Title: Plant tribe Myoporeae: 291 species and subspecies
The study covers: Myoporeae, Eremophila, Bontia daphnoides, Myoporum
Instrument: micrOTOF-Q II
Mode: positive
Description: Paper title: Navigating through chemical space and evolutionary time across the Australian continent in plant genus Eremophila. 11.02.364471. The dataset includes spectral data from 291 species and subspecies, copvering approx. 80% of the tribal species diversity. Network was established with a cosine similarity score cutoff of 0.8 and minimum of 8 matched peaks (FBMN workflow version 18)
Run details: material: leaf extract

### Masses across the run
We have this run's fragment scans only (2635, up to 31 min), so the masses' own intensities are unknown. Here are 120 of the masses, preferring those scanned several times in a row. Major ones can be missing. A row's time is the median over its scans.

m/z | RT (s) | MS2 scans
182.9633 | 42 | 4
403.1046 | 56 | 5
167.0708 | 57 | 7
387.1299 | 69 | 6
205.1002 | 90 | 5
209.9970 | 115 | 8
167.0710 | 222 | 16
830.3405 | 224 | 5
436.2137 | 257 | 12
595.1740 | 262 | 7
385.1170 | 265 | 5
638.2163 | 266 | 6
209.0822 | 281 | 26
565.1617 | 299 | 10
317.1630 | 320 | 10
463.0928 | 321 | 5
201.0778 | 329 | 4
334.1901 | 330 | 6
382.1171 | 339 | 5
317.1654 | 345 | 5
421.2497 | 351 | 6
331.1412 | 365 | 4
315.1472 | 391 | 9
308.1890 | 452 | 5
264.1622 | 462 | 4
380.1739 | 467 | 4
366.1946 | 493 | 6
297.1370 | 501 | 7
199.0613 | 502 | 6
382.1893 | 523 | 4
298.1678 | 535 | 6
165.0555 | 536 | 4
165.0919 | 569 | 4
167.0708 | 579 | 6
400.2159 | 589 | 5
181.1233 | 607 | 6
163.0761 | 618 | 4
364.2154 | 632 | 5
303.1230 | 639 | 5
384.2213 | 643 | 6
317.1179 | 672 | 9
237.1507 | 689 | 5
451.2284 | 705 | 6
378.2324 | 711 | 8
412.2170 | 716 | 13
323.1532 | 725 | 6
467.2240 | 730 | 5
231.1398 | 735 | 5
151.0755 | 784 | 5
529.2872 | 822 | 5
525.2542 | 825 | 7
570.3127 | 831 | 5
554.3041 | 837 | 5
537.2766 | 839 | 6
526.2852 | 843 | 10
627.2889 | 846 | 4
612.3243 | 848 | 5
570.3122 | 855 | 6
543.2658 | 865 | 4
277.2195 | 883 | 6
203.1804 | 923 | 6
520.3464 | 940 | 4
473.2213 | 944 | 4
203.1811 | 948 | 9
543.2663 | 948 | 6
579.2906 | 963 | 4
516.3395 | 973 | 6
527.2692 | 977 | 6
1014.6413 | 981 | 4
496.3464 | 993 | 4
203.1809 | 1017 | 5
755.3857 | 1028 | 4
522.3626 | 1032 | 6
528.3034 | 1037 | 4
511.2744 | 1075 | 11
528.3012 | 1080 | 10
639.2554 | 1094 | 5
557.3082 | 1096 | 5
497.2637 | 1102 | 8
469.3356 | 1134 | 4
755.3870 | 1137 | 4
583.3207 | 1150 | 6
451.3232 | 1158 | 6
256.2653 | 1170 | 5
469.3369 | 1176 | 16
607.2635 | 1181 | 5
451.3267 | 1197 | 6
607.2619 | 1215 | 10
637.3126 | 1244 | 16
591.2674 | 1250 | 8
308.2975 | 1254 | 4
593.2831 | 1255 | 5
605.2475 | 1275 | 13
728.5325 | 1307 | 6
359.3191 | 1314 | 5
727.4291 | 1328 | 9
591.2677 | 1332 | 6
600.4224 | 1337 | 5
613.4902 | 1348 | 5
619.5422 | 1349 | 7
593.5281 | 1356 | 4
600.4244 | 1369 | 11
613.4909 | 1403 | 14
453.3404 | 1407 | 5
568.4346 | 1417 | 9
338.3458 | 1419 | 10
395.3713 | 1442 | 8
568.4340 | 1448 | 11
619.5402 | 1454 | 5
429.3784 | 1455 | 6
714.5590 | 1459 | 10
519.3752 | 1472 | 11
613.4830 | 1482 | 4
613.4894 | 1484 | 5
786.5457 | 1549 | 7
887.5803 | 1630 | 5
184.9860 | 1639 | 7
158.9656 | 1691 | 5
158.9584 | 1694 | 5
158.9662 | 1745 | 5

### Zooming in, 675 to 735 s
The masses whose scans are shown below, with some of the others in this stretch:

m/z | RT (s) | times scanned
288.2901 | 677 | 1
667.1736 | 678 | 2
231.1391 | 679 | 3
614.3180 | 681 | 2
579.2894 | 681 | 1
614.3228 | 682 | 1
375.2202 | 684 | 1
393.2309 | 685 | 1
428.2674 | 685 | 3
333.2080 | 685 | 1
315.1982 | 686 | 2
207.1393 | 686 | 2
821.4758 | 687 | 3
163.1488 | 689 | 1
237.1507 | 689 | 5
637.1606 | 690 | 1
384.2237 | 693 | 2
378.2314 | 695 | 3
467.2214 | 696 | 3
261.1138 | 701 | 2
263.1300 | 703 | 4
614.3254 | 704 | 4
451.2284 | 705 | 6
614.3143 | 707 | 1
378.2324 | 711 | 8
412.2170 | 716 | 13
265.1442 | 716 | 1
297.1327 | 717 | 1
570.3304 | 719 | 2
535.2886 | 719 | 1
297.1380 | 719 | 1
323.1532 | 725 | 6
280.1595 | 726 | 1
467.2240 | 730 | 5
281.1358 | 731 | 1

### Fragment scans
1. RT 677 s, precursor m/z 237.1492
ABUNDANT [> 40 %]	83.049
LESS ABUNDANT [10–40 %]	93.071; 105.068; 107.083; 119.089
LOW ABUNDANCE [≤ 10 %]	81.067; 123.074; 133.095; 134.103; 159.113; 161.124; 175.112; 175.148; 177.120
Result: Tentative composition C14H21O3+. Confidence 0.68.
Peak assignments: 83.049 C5H7O+; 105.068 C8H9+; 175.112 C12H15O+; 175.148 C13H19+

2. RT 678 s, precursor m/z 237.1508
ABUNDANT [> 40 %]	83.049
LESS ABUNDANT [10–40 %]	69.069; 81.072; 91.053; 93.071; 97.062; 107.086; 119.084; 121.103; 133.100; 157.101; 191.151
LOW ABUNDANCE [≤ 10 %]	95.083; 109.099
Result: The ion is C14H21O3+. Confidence 0.94.
Peak assignments: 69.069 C5H9+; 83.049 C5H7O+; 91.053 C7H7+; 93.071 C7H9+; 107.086 C8H11+; 119.084 C9H11+; 133.100 C10H13+; 157.101 C12H13+

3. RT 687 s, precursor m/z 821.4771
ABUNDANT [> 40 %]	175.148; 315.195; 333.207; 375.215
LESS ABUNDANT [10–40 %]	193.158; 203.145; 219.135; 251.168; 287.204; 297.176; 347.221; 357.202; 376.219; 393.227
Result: Tentative composition C44H69O14+. Confidence 0.83.
Peak assignments: 175.148 C13H19+; 193.158 C13H21O+; 315.195 C20H27O3+; 333.207 C20H29O4+; 347.221 C21H31O4+; 357.202 C22H29O4+; 375.215 C22H31O5+; 393.227 C22H33O6+

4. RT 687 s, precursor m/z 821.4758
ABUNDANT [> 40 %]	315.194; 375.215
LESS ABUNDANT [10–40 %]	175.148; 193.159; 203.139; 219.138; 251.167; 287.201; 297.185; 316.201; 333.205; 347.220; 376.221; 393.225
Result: Tentative composition C44H69O14+. Confidence 0.83.
Peak assignments: 175.148 C13H19+; 193.159 C13H21O+; 219.138 C14H19O2+; 287.201 C19H27O2+; 297.185 C20H25O2+; 315.194 C20H27O3+; 333.205 C20H29O4+; 347.220 C21H31O4+; 375.215 C22H31O5+; 393.225 C22H33O6+

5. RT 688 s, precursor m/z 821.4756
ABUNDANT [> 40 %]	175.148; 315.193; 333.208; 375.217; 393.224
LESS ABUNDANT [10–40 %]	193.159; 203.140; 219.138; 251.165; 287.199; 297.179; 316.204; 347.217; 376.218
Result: Tentative composition C44H69O14+. Confidence 0.83.
Peak assignments: 175.148 C13H19+; 193.159 C13H21O+; 219.138 C14H19O2+; 251.165 C15H23O3+; 287.199 C19H27O2+; 315.193 C20H27O3+; 333.208 C20H29O4+; 375.217 C22H31O5+

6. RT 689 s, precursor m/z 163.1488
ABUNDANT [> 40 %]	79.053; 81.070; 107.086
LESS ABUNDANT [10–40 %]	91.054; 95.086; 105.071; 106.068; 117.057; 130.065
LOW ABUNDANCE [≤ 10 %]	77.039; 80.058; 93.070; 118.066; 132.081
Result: The ion is C12H19+. Confidence 0.97.
Peak assignments: 77.039 C6H5+; 79.053 C6H7+; 81.070 C6H9+; 91.054 C7H7+; 93.070 C7H9+; 95.086 C7H11+; 105.071 C8H9+; 107.086 C8H11+

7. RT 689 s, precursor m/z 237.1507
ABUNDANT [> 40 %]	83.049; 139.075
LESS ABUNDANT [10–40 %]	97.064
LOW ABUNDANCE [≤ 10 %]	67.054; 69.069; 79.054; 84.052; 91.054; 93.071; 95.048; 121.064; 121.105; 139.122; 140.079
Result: The ion is C14H21O3+. Confidence 1.00.
Peak assignments: 79.054 C6H7+; 83.049 C5H7O+; 95.048 C6H7O+; 97.064 C6H9O+; 121.064 C8H9O+; 139.075 C8H11O2+

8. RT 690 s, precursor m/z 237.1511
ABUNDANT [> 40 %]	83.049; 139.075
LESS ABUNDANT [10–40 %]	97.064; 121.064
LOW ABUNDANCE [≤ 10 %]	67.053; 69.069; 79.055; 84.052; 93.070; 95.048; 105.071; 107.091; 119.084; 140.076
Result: The ion is C14H21O3+. Confidence 1.00.
Peak assignments: 79.055 C6H7+; 83.049 C5H7O+; 93.070 C7H9+; 95.048 C6H7O+; 97.064 C6H9O+; 121.064 C8H9O+; 139.075 C8H11O2+

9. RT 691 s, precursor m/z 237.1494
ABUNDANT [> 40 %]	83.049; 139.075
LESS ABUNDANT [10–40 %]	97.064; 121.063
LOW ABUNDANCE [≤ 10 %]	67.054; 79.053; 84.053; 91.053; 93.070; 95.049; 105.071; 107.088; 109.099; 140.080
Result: The ion is C14H21O3+. Confidence 1.00.
Peak assignments: 79.053 C6H7+; 83.049 C5H7O+; 93.070 C7H9+; 97.064 C6H9O+; 139.075 C8H11O2+

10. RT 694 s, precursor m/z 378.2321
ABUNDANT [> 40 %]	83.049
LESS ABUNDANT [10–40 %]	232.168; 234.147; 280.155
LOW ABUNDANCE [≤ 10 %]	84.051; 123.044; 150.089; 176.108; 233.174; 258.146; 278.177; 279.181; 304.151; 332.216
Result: Ranked ion formulas (unconfirmed): C21H32NO5+ 0.11. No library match.

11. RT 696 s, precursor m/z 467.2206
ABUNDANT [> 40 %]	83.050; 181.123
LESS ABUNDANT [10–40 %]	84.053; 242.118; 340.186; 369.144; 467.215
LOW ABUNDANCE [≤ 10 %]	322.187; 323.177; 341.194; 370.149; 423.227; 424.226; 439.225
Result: Tentative composition C26H31N2O6+. Confidence 0.62.
Peak assignments: 83.050 C5H7O+; 181.123 C11H17O2+; 242.118 C15H16NO2+; 369.144 C20H21N2O5+; 423.227 C25H31N2O4+; 439.225 C25H31N2O5+; 467.215 precursor
Ranked candidates for C26H30N2O6 [M+H]+: COc1ccc(C2C(C(=O)N3CCC4(CC3)OCCO4)CC(=O)N2c2ccc(OC)cc2)cc1, p=0.17; none of these, p=0.83

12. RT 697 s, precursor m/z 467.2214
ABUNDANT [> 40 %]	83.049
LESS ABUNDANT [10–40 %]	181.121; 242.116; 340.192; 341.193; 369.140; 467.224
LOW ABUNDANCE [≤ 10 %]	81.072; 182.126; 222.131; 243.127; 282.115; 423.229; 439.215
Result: Tentative composition C26H31N2O6+. Confidence 0.62.
Peak assignments: 83.049 C5H7O+; 181.121 C11H17O2+; 242.116 C15H16NO2+; 340.192 C21H26NO3+; 423.229 C25H31N2O4+
Ranked candidates for C26H30N2O6 [M+H]+: COc1ccc(C2C(C(=O)N3CCC4(CC3)OCCO4)CC(=O)N2c2ccc(OC)cc2)cc1, p=0.17; none of these, p=0.83

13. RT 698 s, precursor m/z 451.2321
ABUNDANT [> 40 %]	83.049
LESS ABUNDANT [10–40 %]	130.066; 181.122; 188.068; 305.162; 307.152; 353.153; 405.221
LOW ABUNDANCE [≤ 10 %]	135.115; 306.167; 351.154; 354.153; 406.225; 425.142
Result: Mass differences fit CH2O2 to 405.221. Ranked ion formulas (unconfirmed): C19H35N2O10+ 0.11. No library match.

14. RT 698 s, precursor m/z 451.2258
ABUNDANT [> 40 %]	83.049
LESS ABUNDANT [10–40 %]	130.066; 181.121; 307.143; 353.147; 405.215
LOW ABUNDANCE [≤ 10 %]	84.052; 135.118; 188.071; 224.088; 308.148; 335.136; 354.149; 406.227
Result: Tentative composition C26H31N2O5+. Confidence 0.80.
Peak assignments: 83.049 C5H7O+; 130.066 C9H8N+; 135.118 C10H15+; 181.121 C11H17O2+; 188.071 C11H10NO2+; 307.143 C19H19N2O2+; 353.147 C20H21N2O4+; 405.215 C25H29N2O3+

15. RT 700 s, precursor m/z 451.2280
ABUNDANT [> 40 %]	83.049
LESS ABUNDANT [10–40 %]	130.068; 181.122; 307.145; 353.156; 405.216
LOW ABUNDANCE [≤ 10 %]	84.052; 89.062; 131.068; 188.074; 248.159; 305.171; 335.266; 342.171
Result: Tentative composition C26H31N2O5+. A better scan would help confirm this. Confidence 0.79.
Peak assignments: 83.049 C5H7O+; 181.122 C11H17O2+; 305.171 C18H25O4+; 342.171 C20H24NO4+; 405.216 C25H29N2O3+

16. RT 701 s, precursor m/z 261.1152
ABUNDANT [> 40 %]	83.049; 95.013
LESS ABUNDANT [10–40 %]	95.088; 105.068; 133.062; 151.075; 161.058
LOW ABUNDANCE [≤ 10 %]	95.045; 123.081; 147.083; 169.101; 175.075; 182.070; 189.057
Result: Ion C15H17O4+, likely [M+H]+ of C15H16O4; structure open. Confidence 0.82.
Peak assignments: 83.049 C5H7O+; 95.013 C5H3O2+; 105.068 C8H9+; 123.081 C8H11O+; 151.075 C9H11O2+; 161.058 C10H9O2+; 169.101 C13H13+; 175.075 C11H11O2+

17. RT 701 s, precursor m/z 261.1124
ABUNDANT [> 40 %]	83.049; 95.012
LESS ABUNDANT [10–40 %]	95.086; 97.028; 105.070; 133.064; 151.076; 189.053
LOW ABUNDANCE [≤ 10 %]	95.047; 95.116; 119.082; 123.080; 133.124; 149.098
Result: Tentative composition C15H17O4+. Confidence 0.80.
Peak assignments: 83.049 C5H7O+; 95.012 C5H3O2+; 95.086 C7H11+; 97.028 C5H5O2+; 105.070 C8H9+; 123.080 C8H11O+; 133.064 C9H9O+; 151.076 C9H11O2+; 189.053 C11H9O3+
Ranked candidates for C15H16O4 [M+H]+: 1-(furan-3-yl)-4,8-dimethylnona-4,7-diene-1,3,6-trione, CC(C)=CC(=O)C=C(C)C(=O)CC(=O)c1ccoc1, p=0.14; none of these, p=0.86

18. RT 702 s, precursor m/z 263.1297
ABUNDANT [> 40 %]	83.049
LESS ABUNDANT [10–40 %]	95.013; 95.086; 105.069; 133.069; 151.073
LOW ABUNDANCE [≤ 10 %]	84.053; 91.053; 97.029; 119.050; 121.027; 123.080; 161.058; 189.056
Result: The ion is C15H19O4+. Confidence 0.91.
Peak assignments: 83.049 C5H7O+; 91.053 C7H7+; 95.013 C5H3O2+; 95.086 C7H11+; 97.029 C5H5O2+; 105.069 C8H9+; 119.050 C8H7O+; 121.027 C7H5O2+; 123.080 C8H11O+; 161.058 C10H9O2+; 189.056 C11H9O3+

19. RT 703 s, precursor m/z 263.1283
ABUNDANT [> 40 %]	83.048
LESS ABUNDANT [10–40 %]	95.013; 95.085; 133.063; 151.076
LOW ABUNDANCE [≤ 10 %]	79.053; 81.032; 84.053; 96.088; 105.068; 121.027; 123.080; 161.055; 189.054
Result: The ion is C15H19O4+. Confidence 0.91.
Peak assignments: 79.053 C6H7+; 81.032 C5H5O+; 83.048 C5H7O+; 95.013 C5H3O2+; 95.085 C7H11+; 105.068 C8H9+; 121.027 C7H5O2+; 123.080 C8H11O+; 133.063 C9H9O+; 151.076 C9H11O2+; 189.054 C11H9O3+

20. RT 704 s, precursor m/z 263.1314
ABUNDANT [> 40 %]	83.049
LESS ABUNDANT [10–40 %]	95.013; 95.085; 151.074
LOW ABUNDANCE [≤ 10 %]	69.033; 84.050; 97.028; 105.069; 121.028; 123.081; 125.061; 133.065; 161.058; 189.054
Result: The ion is C15H19O4+. Confidence 0.91.
Peak assignments: 69.033 C4H5O+; 83.049 C5H7O+; 95.013 C5H3O2+; 95.085 C7H11+; 97.028 C5H5O2+; 105.069 C8H9+; 121.028 C7H5O2+; 123.081 C8H11O+; 125.061 C7H9O2+; 133.065 C9H9O+; 151.074 C9H11O2+; 161.058 C10H9O2+; 189.054 C11H9O3+

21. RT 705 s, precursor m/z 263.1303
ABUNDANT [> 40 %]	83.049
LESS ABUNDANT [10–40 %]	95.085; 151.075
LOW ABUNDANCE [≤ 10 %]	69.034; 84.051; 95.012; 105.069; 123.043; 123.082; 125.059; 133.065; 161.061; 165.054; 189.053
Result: The ion is C15H19O4+. Confidence 0.91.
Peak assignments: 69.034 C4H5O+; 83.049 C5H7O+; 95.012 C5H3O2+; 95.085 C7H11+; 105.069 C8H9+; 123.043 C7H7O2+; 133.065 C9H9O+; 151.075 C9H11O2+; 161.061 C10H9O2+; 189.053 C11H9O3+

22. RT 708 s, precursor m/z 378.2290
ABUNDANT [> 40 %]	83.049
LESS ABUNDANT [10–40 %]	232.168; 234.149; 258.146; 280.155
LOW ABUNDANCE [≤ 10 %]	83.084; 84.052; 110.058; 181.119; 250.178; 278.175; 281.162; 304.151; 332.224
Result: Mass differences fit C6H10O4 to 232.168. Ranked ion formulas (unconfirmed): C21H32NO5+ 0.82. Top candidate: [M+H]+ of C21H31NO5. Assuming C21H32NO5+: fragment formulas: 332.224 C20H30NO3+, 280.155 C15H22NO4+, 278.175 C16H24NO3+, 234.149 C14H20NO2+, 232.168 C15H22NO+, 110.058 C6H8NO+, 83.084 C6H11+, 83.049 C5H7O+. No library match.

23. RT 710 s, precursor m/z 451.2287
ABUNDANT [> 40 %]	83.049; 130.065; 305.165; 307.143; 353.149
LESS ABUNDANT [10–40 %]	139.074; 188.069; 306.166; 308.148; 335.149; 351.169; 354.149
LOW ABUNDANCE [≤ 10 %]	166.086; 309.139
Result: Tentative composition C26H31N2O5+. A better scan would help confirm this. Confidence 0.70.
Peak assignments: 83.049 C5H7O+; 130.065 C9H8N+; 139.074 C8H11O2+; 166.086 C9H12NO2+; 188.069 C11H10NO2+; 305.165 C20H21N2O+; 307.143 C19H19N2O2+; 351.169 C21H23N2O3+; 353.149 C20H21N2O4+; 354.149 C24H20NO2+

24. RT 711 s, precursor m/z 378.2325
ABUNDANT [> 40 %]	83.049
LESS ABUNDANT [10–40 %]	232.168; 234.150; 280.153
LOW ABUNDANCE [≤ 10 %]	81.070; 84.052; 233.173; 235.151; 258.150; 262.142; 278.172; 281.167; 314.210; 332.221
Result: Ranked ion formulas (unconfirmed): C21H32NO5+ 0.13. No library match.

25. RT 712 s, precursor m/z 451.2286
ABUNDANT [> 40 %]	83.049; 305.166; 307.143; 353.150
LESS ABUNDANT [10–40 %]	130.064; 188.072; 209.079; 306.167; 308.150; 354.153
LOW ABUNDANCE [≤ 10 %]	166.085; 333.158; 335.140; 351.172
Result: Mass differences fit C6H10O4 to 305.166. Ranked ion formulas (unconfirmed): C23H35N2O5S+ 0.10. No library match.

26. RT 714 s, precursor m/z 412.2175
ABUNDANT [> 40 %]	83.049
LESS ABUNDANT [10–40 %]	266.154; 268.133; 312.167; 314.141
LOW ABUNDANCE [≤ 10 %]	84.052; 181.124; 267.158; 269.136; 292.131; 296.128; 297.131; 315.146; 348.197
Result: Tentative composition C24H30NO5+. Confidence 0.53.
Peak assignments: 83.049 C5H7O+; 266.154 C18H20NO+; 268.133 C17H18NO2+; 292.131 C19H18NO2+; 296.128 C18H18NO3+; 314.141 C18H20NO4+; 348.197 C23H26NO2+

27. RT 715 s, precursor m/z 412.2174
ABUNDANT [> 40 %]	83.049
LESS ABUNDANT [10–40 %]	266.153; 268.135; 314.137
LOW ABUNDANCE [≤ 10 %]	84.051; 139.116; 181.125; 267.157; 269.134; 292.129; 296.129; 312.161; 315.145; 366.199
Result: Tentative composition C24H30NO5+. Confidence 0.53.
Peak assignments: 83.049 C5H7O+; 266.153 C18H20NO+; 268.135 C17H18NO2+; 269.134 C21H17+; 296.129 C18H18NO3+; 312.161 C19H22NO3+; 314.137 C18H20NO4+

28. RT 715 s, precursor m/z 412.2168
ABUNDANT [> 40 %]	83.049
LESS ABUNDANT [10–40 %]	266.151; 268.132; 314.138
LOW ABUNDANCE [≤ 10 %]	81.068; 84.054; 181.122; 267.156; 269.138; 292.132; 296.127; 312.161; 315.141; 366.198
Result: Tentative composition C24H30NO5+. Confidence 0.53.
Peak assignments: 81.068 C6H9+; 83.049 C5H7O+; 181.122 C11H17O2+; 266.151 C18H20NO+; 268.132 C17H18NO2+; 292.132 C19H18NO2+; 312.161 C19H22NO3+; 314.138 C18H20NO4+

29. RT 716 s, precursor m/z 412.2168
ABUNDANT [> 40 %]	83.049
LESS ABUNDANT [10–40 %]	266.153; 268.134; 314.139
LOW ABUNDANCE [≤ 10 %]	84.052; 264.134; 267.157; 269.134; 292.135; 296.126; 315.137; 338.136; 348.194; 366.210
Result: Tentative composition C24H30NO5+. Confidence 0.53.
Peak assignments: 83.049 C5H7O+; 266.153 C18H20NO+; 268.134 C17H18NO2+; 269.134 C21H17+; 292.135 C19H18NO2+; 296.126 C18H18NO3+; 314.139 C18H20NO4+; 315.137 C22H19O2+; 338.136 C20H20NO4+; 348.194 C23H26NO2+

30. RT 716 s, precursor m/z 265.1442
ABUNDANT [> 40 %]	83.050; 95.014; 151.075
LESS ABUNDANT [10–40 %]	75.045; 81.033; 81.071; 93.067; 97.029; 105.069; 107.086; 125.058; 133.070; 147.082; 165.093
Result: Ion C15H21O4+, likely [M+H]+ of C15H20O4; structure open. Confidence 0.81.
Peak assignments: 75.045 C3H7O2+; 81.033 C5H5O+; 81.071 C6H9+; 83.050 C5H7O+; 95.014 C5H3O2+; 97.029 C5H5O2+; 105.069 C8H9+; 107.086 C8H11+; 125.058 C7H9O2+; 147.082 C10H11O+; 151.075 C9H11O2+

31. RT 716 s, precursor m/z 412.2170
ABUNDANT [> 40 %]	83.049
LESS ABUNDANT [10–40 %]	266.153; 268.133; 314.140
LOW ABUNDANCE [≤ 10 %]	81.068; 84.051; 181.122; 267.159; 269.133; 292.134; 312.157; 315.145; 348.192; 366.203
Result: Tentative composition C24H30NO5+. Confidence 0.53.
Peak assignments: 83.049 C5H7O+; 181.122 C11H17O2+; 266.153 C18H20NO+; 268.133 C17H18NO2+; 269.133 C21H17+; 292.134 C19H18NO2+; 312.157 C19H22NO3+; 314.140 C18H20NO4+; 366.203 C23H28NO3+

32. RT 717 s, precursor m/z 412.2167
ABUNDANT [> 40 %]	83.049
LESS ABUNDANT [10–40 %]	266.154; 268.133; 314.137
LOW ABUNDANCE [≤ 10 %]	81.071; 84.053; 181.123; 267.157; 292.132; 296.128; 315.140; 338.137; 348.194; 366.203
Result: Tentative composition C24H30NO5+. Confidence 0.53.
Peak assignments: 83.049 C5H7O+; 181.123 C11H17O2+; 266.154 C18H20NO+; 268.133 C17H18NO2+; 292.132 C19H18NO2+; 314.137 C18H20NO4+; 366.203 C23H28NO3+

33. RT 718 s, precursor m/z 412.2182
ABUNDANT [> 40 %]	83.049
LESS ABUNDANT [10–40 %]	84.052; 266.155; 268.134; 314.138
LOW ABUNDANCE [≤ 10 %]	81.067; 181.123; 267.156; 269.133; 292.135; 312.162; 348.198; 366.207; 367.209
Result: Tentative composition C24H30NO5+. Confidence 0.53.
Peak assignments: 83.049 C5H7O+; 181.123 C11H17O2+; 266.155 C18H20NO+; 268.134 C17H18NO2+; 269.133 C21H17+; 292.135 C19H18NO2+; 314.138 C18H20NO4+; 366.207 C23H28NO3+

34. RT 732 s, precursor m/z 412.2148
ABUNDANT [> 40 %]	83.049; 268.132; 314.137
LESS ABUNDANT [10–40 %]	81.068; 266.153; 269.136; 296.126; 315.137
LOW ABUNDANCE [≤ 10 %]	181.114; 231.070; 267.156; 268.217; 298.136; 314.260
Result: Tentative composition C24H30NO5+. Confidence 0.53.
Peak assignments: 81.068 C6H9+; 83.049 C5H7O+; 266.153 C18H20NO+; 268.132 C17H18NO2+; 296.126 C18H18NO3+; 314.137 C18H20NO4+; 315.137 C22H19O2+

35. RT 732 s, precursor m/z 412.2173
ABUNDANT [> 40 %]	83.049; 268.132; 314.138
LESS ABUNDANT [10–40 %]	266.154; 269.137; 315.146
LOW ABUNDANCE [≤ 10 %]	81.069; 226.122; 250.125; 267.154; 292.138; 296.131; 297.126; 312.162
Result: Tentative composition C24H30NO5+. Confidence 0.53.
Peak assignments: 81.069 C6H9+; 83.049 C5H7O+; 226.122 C15H16NO+; 266.154 C18H20NO+; 268.132 C17H18NO2+; 297.126 C22H17O+; 314.138 C18H20NO4+

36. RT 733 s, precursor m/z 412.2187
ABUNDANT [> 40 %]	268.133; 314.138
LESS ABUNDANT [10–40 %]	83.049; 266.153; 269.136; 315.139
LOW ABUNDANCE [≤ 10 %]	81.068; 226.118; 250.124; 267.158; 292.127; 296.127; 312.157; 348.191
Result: Tentative composition C24H30NO5+. Confidence 0.53.
Peak assignments: 83.049 C5H7O+; 250.124 C17H16NO+; 266.153 C18H20NO+; 268.133 C17H18NO2+; 296.127 C18H18NO3+; 312.157 C19H22NO3+; 314.138 C18H20NO4+

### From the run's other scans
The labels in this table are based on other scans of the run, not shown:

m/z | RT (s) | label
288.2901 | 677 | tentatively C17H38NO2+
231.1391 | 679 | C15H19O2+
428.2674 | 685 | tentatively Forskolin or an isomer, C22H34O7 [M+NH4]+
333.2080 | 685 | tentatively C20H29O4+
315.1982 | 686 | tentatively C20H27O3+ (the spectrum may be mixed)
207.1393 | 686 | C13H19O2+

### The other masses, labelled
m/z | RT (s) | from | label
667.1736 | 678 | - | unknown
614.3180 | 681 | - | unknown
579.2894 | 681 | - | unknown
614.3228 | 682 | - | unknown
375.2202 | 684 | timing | probably [M+H-2H2O]+ of the molecule that gives 428.2674 (tentatively Forskolin or an isomer)
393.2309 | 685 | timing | probably [M+H-H2O]+ of the molecule that gives 428.2674 (tentatively Forskolin or an isomer)
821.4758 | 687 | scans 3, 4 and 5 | tentatively C44H69O14+
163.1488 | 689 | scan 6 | C12H19+
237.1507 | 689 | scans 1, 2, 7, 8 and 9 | tentatively C14H21O3+
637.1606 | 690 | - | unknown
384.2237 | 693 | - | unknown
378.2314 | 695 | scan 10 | unknown
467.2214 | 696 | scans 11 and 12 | tentatively C26H31N2O6+
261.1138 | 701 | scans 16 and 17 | probably C15H16O4 [M+H]+
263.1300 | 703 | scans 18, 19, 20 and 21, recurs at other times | C15H19O4+ (perhaps background, or a peak's tail)
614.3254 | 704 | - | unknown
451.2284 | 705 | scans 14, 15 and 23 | tentatively C26H31N2O5+
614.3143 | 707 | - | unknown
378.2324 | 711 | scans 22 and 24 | unknown
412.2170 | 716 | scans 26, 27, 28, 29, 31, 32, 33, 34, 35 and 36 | tentatively C24H30NO5+
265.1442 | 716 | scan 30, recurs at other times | probably C15H20O4 [M+H]+ (perhaps background, or a peak's tail)
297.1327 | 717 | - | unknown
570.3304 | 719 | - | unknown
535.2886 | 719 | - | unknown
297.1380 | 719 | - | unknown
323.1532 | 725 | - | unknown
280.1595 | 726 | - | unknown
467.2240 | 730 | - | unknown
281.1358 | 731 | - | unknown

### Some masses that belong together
- At 685 s, 3 masses probably come from one molecule, tentatively Forskolin or an isomer (C22H34O7): 428.2674 [M+NH4]+, 393.2309 [M+H-H2O]+ and 375.2202 [M+H-2H2O]+.